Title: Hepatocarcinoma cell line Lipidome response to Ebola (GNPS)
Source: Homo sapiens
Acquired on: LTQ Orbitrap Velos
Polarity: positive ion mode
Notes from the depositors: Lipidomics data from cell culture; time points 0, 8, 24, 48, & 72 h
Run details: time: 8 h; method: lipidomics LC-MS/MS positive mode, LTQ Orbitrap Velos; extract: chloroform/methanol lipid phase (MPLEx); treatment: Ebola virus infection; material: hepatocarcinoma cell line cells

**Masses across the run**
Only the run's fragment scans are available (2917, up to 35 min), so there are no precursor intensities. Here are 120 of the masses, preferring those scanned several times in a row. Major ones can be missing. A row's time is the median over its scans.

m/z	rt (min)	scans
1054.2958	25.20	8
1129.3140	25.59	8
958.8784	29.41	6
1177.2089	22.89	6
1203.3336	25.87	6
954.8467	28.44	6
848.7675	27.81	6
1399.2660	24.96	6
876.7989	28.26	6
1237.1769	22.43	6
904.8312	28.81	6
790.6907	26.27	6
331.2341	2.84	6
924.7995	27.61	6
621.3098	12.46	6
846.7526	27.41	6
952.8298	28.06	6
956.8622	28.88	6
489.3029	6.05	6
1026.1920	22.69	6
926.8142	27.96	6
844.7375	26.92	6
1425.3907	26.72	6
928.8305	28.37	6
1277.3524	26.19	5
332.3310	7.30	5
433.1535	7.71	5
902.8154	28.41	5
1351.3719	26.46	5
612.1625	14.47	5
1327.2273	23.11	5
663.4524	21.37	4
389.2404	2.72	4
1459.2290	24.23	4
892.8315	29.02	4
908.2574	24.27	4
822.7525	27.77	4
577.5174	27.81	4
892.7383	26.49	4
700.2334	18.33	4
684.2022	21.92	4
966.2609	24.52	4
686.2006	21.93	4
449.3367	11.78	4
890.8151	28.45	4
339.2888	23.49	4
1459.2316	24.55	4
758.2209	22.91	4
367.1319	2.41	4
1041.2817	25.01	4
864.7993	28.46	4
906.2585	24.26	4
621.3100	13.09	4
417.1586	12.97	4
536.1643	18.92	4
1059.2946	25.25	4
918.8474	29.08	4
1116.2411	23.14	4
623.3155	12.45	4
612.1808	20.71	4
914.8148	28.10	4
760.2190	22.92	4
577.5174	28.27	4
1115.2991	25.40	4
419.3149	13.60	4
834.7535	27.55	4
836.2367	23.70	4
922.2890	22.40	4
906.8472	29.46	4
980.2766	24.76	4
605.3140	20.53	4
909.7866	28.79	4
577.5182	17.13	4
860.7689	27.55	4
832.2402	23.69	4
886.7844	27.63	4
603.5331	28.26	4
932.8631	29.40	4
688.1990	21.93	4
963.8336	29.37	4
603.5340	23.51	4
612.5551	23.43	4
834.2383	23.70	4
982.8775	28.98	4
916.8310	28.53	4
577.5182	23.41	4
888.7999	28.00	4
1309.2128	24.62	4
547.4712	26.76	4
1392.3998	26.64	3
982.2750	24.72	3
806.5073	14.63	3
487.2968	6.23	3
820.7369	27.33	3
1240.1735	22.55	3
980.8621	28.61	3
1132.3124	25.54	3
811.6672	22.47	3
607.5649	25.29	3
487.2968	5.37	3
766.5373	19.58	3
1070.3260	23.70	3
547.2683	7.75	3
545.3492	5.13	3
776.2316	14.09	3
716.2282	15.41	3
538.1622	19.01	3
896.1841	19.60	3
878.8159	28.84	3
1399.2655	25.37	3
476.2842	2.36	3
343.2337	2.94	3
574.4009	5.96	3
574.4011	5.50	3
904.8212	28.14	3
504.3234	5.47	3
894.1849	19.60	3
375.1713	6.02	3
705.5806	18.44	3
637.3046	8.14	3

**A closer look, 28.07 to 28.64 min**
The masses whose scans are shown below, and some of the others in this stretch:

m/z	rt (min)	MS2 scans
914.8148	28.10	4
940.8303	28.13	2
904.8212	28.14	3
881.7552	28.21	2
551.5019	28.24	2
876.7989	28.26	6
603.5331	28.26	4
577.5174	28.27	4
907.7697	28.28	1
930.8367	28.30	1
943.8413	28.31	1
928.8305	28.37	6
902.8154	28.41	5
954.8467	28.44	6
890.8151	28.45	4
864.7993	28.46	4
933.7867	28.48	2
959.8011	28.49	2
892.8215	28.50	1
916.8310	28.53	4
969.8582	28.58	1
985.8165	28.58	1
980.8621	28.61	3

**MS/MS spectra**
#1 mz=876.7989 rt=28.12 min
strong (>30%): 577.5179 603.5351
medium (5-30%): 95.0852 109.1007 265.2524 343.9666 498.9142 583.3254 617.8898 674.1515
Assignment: Level 3: TG 52:2 | C55H102O6 | [M+NH4]+.
Fragment ions:
- m/z 95.0852 C7H11+
- m/z 109.1007 C8H13+
- m/z 265.2524 C18H33O+
- m/z 577.5179 C37H69O4+
- m/z 603.5351 C39H71O4+

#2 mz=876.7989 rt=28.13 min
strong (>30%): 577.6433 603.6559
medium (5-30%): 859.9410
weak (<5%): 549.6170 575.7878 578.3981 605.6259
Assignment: The ion is C55H106NO6+. This scan alone may not settle the call. Much of the strong signal is not assigned to this ion.

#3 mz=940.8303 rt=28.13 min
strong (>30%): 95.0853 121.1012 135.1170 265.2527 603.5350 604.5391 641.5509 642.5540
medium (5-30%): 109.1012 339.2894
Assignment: Level 3: TG 57:5 | C60H106O6 | [M+NH4]+.
Fragment ions:
- m/z 95.0853 C7H11+
- m/z 109.1012 C8H13+
- m/z 121.1012 C9H13+
- m/z 135.1170 C10H15+
- m/z 265.2527 C18H33O+
- m/z 339.2894 C21H39O3+
- m/z 603.5350 C39H71O4+
- m/z 641.5509 C42H73O4+

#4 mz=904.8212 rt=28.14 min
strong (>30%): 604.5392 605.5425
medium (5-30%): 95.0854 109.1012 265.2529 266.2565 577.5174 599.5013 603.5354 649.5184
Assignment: The ion is C57H108NO6+. The selected precursor is its M+2 isotope peak.

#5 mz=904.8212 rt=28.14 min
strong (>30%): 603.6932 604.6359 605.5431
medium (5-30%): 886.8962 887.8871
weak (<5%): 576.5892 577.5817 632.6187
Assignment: The ion is C57H108NO6+. The selected precursor is its M+2 isotope peak.

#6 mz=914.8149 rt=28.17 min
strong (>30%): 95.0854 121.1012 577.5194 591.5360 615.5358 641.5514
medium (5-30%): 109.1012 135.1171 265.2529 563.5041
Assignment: Level 3: TG 55:4 | C58H104O6 | [M+NH4]+.
Fragment ions:
- m/z 95.0854 C7H11+
- m/z 109.1012 C8H13+
- m/z 121.1012 C9H13+
- m/z 135.1171 C10H15+
- m/z 265.2529 C18H33O+
- m/z 563.5041 C36H67O4+
- m/z 577.5194 C37H69O4+
- m/z 591.5360 C38H71O4+
- m/z 615.5358 C40H71O4+
- m/z 641.5514 C42H73O4+

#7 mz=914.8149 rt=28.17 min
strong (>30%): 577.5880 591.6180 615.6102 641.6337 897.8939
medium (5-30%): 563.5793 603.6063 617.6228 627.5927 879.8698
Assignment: Tentative composition C58H108NO6+. This scan alone may not settle the call.

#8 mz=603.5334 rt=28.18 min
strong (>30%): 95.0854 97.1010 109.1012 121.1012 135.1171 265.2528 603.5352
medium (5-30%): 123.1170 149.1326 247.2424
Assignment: The ion is C39H71O4+. (p = 1.00).
Fragment ions:
- m/z 95.0854 C7H11+
- m/z 97.1010 C7H13+
- m/z 109.1012 C8H13+
- m/z 121.1012 C9H13+
- m/z 123.1170 C9H15+
- m/z 135.1171 C10H15+
- m/z 149.1326 C11H17+
- m/z 247.2424 C18H31+
- m/z 265.2528 C18H33O+
- m/z 603.5352 precursor

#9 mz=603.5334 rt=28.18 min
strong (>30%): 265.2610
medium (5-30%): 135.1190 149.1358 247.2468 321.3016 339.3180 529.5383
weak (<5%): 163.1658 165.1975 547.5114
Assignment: Tentative composition C39H71O4+. Much of the strong signal is not assigned to this ion.

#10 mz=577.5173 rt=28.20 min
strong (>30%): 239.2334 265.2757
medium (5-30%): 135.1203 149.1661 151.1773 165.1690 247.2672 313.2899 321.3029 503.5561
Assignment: Tentative composition C37H69O4+.

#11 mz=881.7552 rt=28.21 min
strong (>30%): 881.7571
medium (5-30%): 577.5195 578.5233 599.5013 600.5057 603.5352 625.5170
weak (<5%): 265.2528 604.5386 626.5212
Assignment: Comes out with scan 1, and together they fit one molecule, C55H102O6, as [M+NH4]+ there and [M+Na]+ here. The ion is then C55H102NaO6+.
Fragment ions:
- m/z 265.2528 C18H33O+
- m/z 577.5195 C37H69O4+
- m/z 603.5352 C39H71O4+
- m/z 625.5170 C39H70NaO4+
- m/z 881.7571 precursor

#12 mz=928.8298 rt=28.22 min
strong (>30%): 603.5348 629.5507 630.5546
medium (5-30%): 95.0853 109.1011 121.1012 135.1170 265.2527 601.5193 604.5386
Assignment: [M+NH4]+ of TG 56:4, C59H106O6 (rule-based lipid annotation).
Fragment ions:
- m/z 95.0853 C7H11+
- m/z 109.1011 C8H13+
- m/z 121.1012 C9H13+
- m/z 135.1170 C10H15+
- m/z 265.2527 C18H33O+
- m/z 601.5193 C39H69O4+
- m/z 603.5348 C39H71O4+
- m/z 629.5507 C41H73O4+

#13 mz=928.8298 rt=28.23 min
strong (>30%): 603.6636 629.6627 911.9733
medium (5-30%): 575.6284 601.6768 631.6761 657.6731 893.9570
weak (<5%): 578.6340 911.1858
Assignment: Tentative composition C59H110NO6+. This scan alone may not settle the call.

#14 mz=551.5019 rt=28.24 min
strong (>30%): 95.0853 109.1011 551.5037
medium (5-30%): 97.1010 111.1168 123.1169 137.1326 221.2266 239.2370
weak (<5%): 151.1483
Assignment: The ion is C35H67O4+. (p = 1.00).
Fragment ions:
- m/z 95.0853 C7H11+
- m/z 97.1010 C7H13+
- m/z 109.1011 C8H13+
- m/z 111.1168 C8H15+
- m/z 123.1169 C9H15+
- m/z 137.1326 C10H17+
- m/z 151.1483 C11H19+
- m/z 221.2266 C16H29+
- m/z 239.2370 C16H31O+
- m/z 551.5037 precursor

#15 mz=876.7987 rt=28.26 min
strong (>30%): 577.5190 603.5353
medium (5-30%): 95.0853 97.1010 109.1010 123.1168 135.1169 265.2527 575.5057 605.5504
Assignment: triacylglycerol; TG 52:2; C55H102O6; [M+NH4]+.
Fragment ions:
- m/z 95.0853 C7H11+
- m/z 97.1010 C7H13+
- m/z 109.1010 C8H13+
- m/z 123.1168 C9H15+
- m/z 135.1169 C10H15+
- m/z 265.2527 C18H33O+
- m/z 575.5057 C37H67O4+
- m/z 577.5190 C37H69O4+
- m/z 603.5353 C39H71O4+
- m/z 605.5504 C39H73O4+

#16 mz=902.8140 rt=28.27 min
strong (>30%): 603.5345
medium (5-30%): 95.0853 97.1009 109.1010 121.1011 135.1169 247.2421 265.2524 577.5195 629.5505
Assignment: Lipid: TG 54:3 (C57H104O6, [M+NH4]+).
Fragment ions:
- m/z 95.0853 C7H11+
- m/z 97.1009 C7H13+
- m/z 109.1010 C8H13+
- m/z 121.1011 C9H13+
- m/z 135.1169 C10H15+
- m/z 247.2421 C18H31+
- m/z 265.2524 C18H33O+
- m/z 577.5195 C37H69O4+
- m/z 603.5345 C39H71O4+
- m/z 629.5505 C41H73O4+

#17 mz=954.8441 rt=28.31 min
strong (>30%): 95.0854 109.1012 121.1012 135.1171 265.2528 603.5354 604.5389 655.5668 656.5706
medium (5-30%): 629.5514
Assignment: triacylglycerol; TG 58:5; C61H108O6; [M+NH4]+.
Fragment ions:
- m/z 95.0854 C7H11+
- m/z 109.1012 C8H13+
- m/z 121.1012 C9H13+
- m/z 135.1171 C10H15+
- m/z 265.2528 C18H33O+
- m/z 603.5354 C39H71O4+
- m/z 629.5514 C41H73O4+
- m/z 655.5668 C43H75O4+

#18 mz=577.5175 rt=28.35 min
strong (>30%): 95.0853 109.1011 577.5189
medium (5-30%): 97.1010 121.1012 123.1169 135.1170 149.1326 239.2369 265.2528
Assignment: The ion is C37H69O4+. (p = 1.00). Likely class: Glycerolipids.
Fragment ions:
- m/z 95.0853 C7H11+
- m/z 97.1010 C7H13+
- m/z 109.1011 C8H13+
- m/z 121.1012 C9H13+
- m/z 123.1169 C9H15+
- m/z 135.1170 C10H15+
- m/z 149.1326 C11H17+
- m/z 239.2369 C16H31O+
- m/z 265.2528 C18H33O+
- m/z 577.5189 precursor

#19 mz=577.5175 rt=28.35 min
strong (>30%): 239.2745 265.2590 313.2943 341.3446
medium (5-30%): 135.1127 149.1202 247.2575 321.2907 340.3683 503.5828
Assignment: Tentative composition C37H69O4+.

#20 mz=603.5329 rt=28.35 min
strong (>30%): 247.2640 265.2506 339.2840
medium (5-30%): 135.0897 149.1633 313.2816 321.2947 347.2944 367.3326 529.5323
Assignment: Tentative composition C39H71O4+.

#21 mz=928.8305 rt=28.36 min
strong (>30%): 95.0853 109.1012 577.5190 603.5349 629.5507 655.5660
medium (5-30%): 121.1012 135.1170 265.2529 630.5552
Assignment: Lipid: TG 56:4 (C59H106O6, [M+NH4]+). Sum composition; the individual chains are not resolved.
Fragment ions:
- m/z 95.0853 C7H11+
- m/z 109.1012 C8H13+
- m/z 121.1012 C9H13+
- m/z 135.1170 C10H15+
- m/z 265.2529 C18H33O+
- m/z 577.5190 C37H69O4+
- m/z 603.5349 C39H71O4+
- m/z 629.5507 C41H73O4+
- m/z 655.5660 C43H75O4+

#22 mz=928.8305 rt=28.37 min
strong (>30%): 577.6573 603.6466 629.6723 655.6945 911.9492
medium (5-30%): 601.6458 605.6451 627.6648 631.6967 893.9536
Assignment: The ion is C59H110NO6+. This scan alone may not settle the call.

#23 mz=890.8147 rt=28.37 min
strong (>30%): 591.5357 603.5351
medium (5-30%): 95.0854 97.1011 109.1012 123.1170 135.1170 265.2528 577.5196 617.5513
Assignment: Lipid: TG 53:2 (C56H104O6, [M+NH4]+).
Fragment ions:
- m/z 95.0854 C7H11+
- m/z 97.1011 C7H13+
- m/z 109.1012 C8H13+
- m/z 123.1170 C9H15+
- m/z 135.1170 C10H15+
- m/z 265.2528 C18H33O+
- m/z 577.5196 C37H69O4+
- m/z 591.5357 C38H71O4+
- m/z 603.5351 C39H71O4+
- m/z 617.5513 C40H73O4+

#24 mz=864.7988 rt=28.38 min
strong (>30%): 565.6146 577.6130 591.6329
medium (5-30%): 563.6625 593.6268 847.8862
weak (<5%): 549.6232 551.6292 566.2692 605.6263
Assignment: The ion is C54H106NO6+. This scan alone may not settle the call. (p = 0.97)

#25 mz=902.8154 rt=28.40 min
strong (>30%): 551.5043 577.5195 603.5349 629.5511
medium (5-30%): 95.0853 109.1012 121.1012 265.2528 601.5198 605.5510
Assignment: [M+NH4]+ of TG 54:3, C57H104O6 (rule-based lipid annotation).
Fragment ions:
- m/z 95.0853 C7H11+
- m/z 109.1012 C8H13+
- m/z 121.1012 C9H13+
- m/z 265.2528 C18H33O+
- m/z 551.5043 C35H67O4+
- m/z 577.5195 C37H69O4+
- m/z 601.5198 C39H69O4+
- m/z 603.5349 C39H71O4+
- m/z 605.5510 C39H73O4+
- m/z 629.5511 C41H73O4+

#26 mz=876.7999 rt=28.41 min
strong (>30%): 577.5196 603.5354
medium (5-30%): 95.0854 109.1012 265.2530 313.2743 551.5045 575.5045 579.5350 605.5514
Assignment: Level 3: TG 52:2 | C55H102O6 | [M+NH4]+.
Fragment ions:
- m/z 95.0854 C7H11+
- m/z 109.1012 C8H13+
- m/z 265.2530 C18H33O+
- m/z 313.2743 C19H37O3+
- m/z 551.5045 C35H67O4+
- m/z 575.5045 C37H67O4+
- m/z 577.5196 C37H69O4+
- m/z 579.5350 C37H71O4+
- m/z 603.5354 C39H71O4+
- m/z 605.5514 C39H73O4+

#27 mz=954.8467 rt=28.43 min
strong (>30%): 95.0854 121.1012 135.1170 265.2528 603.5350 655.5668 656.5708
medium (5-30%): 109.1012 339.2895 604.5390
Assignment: Lipid: TG 58:5 (C61H108O6, [M+NH4]+).
Fragment ions:
- m/z 95.0854 C7H11+
- m/z 109.1012 C8H13+
- m/z 121.1012 C9H13+
- m/z 135.1170 C10H15+
- m/z 265.2528 C18H33O+
- m/z 339.2895 C21H39O3+
- m/z 603.5350 C39H71O4+
- m/z 655.5668 C43H75O4+

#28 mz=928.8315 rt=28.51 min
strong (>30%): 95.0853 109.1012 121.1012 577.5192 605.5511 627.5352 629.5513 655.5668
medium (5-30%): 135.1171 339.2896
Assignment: [M+NH4]+ of TG 56:4, C59H106O6 (rule-based lipid annotation).
Fragment ions:
- m/z 95.0853 C7H11+
- m/z 109.1012 C8H13+
- m/z 121.1012 C9H13+
- m/z 135.1171 C10H15+
- m/z 339.2896 C21H39O3+
- m/z 577.5192 C37H69O4+
- m/z 605.5511 C39H73O4+
- m/z 627.5352 C41H71O4+
- m/z 629.5513 C41H73O4+
- m/z 655.5668 C43H75O4+

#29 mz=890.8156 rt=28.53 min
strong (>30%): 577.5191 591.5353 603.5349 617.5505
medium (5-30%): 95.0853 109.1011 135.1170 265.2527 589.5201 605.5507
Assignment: Lipid: TG 53:2 (C56H104O6, [M+NH4]+).
Fragment ions:
- m/z 95.0853 C7H11+
- m/z 109.1011 C8H13+
- m/z 135.1170 C10H15+
- m/z 265.2527 C18H33O+
- m/z 577.5191 C37H69O4+
- m/z 589.5201 C38H69O4+
- m/z 591.5353 C38H71O4+
- m/z 603.5349 C39H71O4+
- m/z 605.5507 C39H73O4+
- m/z 617.5505 C40H73O4+

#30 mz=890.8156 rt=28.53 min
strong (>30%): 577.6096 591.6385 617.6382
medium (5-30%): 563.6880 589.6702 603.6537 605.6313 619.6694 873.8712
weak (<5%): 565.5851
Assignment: Tentative composition C56H108NO6+. This scan alone may not settle the call.

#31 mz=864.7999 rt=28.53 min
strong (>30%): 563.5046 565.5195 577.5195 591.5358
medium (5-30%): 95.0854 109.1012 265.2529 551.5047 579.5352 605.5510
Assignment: [M+NH4]+ of TG 51:1, C54H102O6 (rule-based lipid annotation).
Fragment ions:
- m/z 95.0854 C7H11+
- m/z 109.1012 C8H13+
- m/z 265.2529 C18H33O+
- m/z 551.5047 C35H67O4+
- m/z 563.5046 C36H67O4+
- m/z 565.5195 C36H69O4+
- m/z 577.5195 C37H69O4+
- m/z 579.5352 C37H71O4+
- m/z 591.5358 C38H71O4+
- m/z 605.5510 C39H73O4+

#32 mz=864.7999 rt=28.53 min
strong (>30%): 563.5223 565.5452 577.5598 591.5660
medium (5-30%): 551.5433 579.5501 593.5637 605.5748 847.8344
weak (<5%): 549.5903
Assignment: Tentative composition C54H106NO6+. This scan alone may not settle the call.

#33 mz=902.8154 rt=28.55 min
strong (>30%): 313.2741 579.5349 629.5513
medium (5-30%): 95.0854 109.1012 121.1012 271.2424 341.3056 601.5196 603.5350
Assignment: triacylglycerol; TG 54:3; C57H104O6; [M+NH4]+.
Fragment ions:
- m/z 95.0854 C7H11+
- m/z 109.1012 C8H13+
- m/z 121.1012 C9H13+
- m/z 271.2424 C20H31+
- m/z 313.2741 C19H37O3+
- m/z 341.3056 C21H41O3+
- m/z 579.5349 C37H71O4+
- m/z 601.5196 C39H69O4+
- m/z 603.5350 C39H71O4+
- m/z 629.5513 C41H73O4+

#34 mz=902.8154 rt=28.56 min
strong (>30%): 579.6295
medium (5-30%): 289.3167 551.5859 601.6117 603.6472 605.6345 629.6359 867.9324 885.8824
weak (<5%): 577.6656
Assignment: The ion is C57H108NO6+. (p = 0.94).
Fragment ions:
- m/z 577.6656 C41H85+

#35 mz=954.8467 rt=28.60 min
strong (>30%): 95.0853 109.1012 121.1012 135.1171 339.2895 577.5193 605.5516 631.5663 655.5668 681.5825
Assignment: triacylglycerol; TG 58:5; C61H108O6; [M+NH4]+.
Fragment ions:
- m/z 95.0853 C7H11+
- m/z 109.1012 C8H13+
- m/z 121.1012 C9H13+
- m/z 135.1171 C10H15+
- m/z 339.2895 C21H39O3+
- m/z 577.5193 C37H69O4+
- m/z 605.5516 C39H73O4+
- m/z 631.5663 C41H75O4+
- m/z 655.5668 C43H75O4+
- m/z 681.5825 C45H77O4+

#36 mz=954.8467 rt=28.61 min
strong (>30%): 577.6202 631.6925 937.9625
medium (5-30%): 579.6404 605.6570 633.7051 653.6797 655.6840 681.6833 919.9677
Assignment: Tentative composition C61H112NO6+.

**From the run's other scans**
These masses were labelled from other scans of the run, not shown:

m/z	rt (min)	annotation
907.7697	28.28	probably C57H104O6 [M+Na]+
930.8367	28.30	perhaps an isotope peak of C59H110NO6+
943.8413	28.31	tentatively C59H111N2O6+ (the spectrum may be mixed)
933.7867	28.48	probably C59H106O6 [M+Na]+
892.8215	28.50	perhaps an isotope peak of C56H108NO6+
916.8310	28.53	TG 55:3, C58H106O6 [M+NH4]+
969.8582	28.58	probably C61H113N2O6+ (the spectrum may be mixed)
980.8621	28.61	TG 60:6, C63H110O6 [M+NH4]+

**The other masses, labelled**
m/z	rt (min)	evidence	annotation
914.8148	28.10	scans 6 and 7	TG 55:4, C58H104O6 [M+NH4]+
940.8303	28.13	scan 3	TG 57:5, C60H106O6 [M+NH4]+
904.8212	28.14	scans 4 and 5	perhaps an isotope peak of C57H108NO6+
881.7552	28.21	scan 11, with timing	probably [M+Na]+ of the molecule that gives 876.7989 (TG 52:2)
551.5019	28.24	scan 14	C35H67O4+
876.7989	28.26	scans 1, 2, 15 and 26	TG 52:2, C55H102O6 [M+NH4]+
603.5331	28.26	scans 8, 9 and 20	C39H71O4+
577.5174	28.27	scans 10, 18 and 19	tentatively C37H69O4+
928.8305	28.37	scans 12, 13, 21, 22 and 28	TG 56:4, C59H106O6 [M+NH4]+
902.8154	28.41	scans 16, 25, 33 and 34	TG 54:3, C57H104O6 [M+NH4]+
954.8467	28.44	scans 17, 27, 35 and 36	TG 58:5, C61H108O6 [M+NH4]+
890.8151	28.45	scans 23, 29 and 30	TG 53:2, C56H104O6 [M+NH4]+
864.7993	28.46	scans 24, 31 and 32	TG 51:1, C54H102O6 [M+NH4]+
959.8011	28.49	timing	probably [M+Na]+ of the molecule that gives 954.8467 (TG 58:5)
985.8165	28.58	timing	probably [M+Na]+ of the molecule that gives 980.8621 (TG 60:6)

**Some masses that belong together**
- At 28.26 min, 2 masses probably come from one molecule, TG 52:2 (C55H102O6): 876.7989 [M+NH4]+ and 881.7552 [M+Na]+.
- At 28.44 min, 2 masses probably come from one molecule, TG 58:5 (C61H108O6): 954.8467 [M+NH4]+ and 959.8011 [M+Na]+.
- At 28.61 min, 2 masses probably come from one molecule, TG 60:6 (C63H110O6): 980.8621 [M+NH4]+ and 985.8165 [M+Na]+.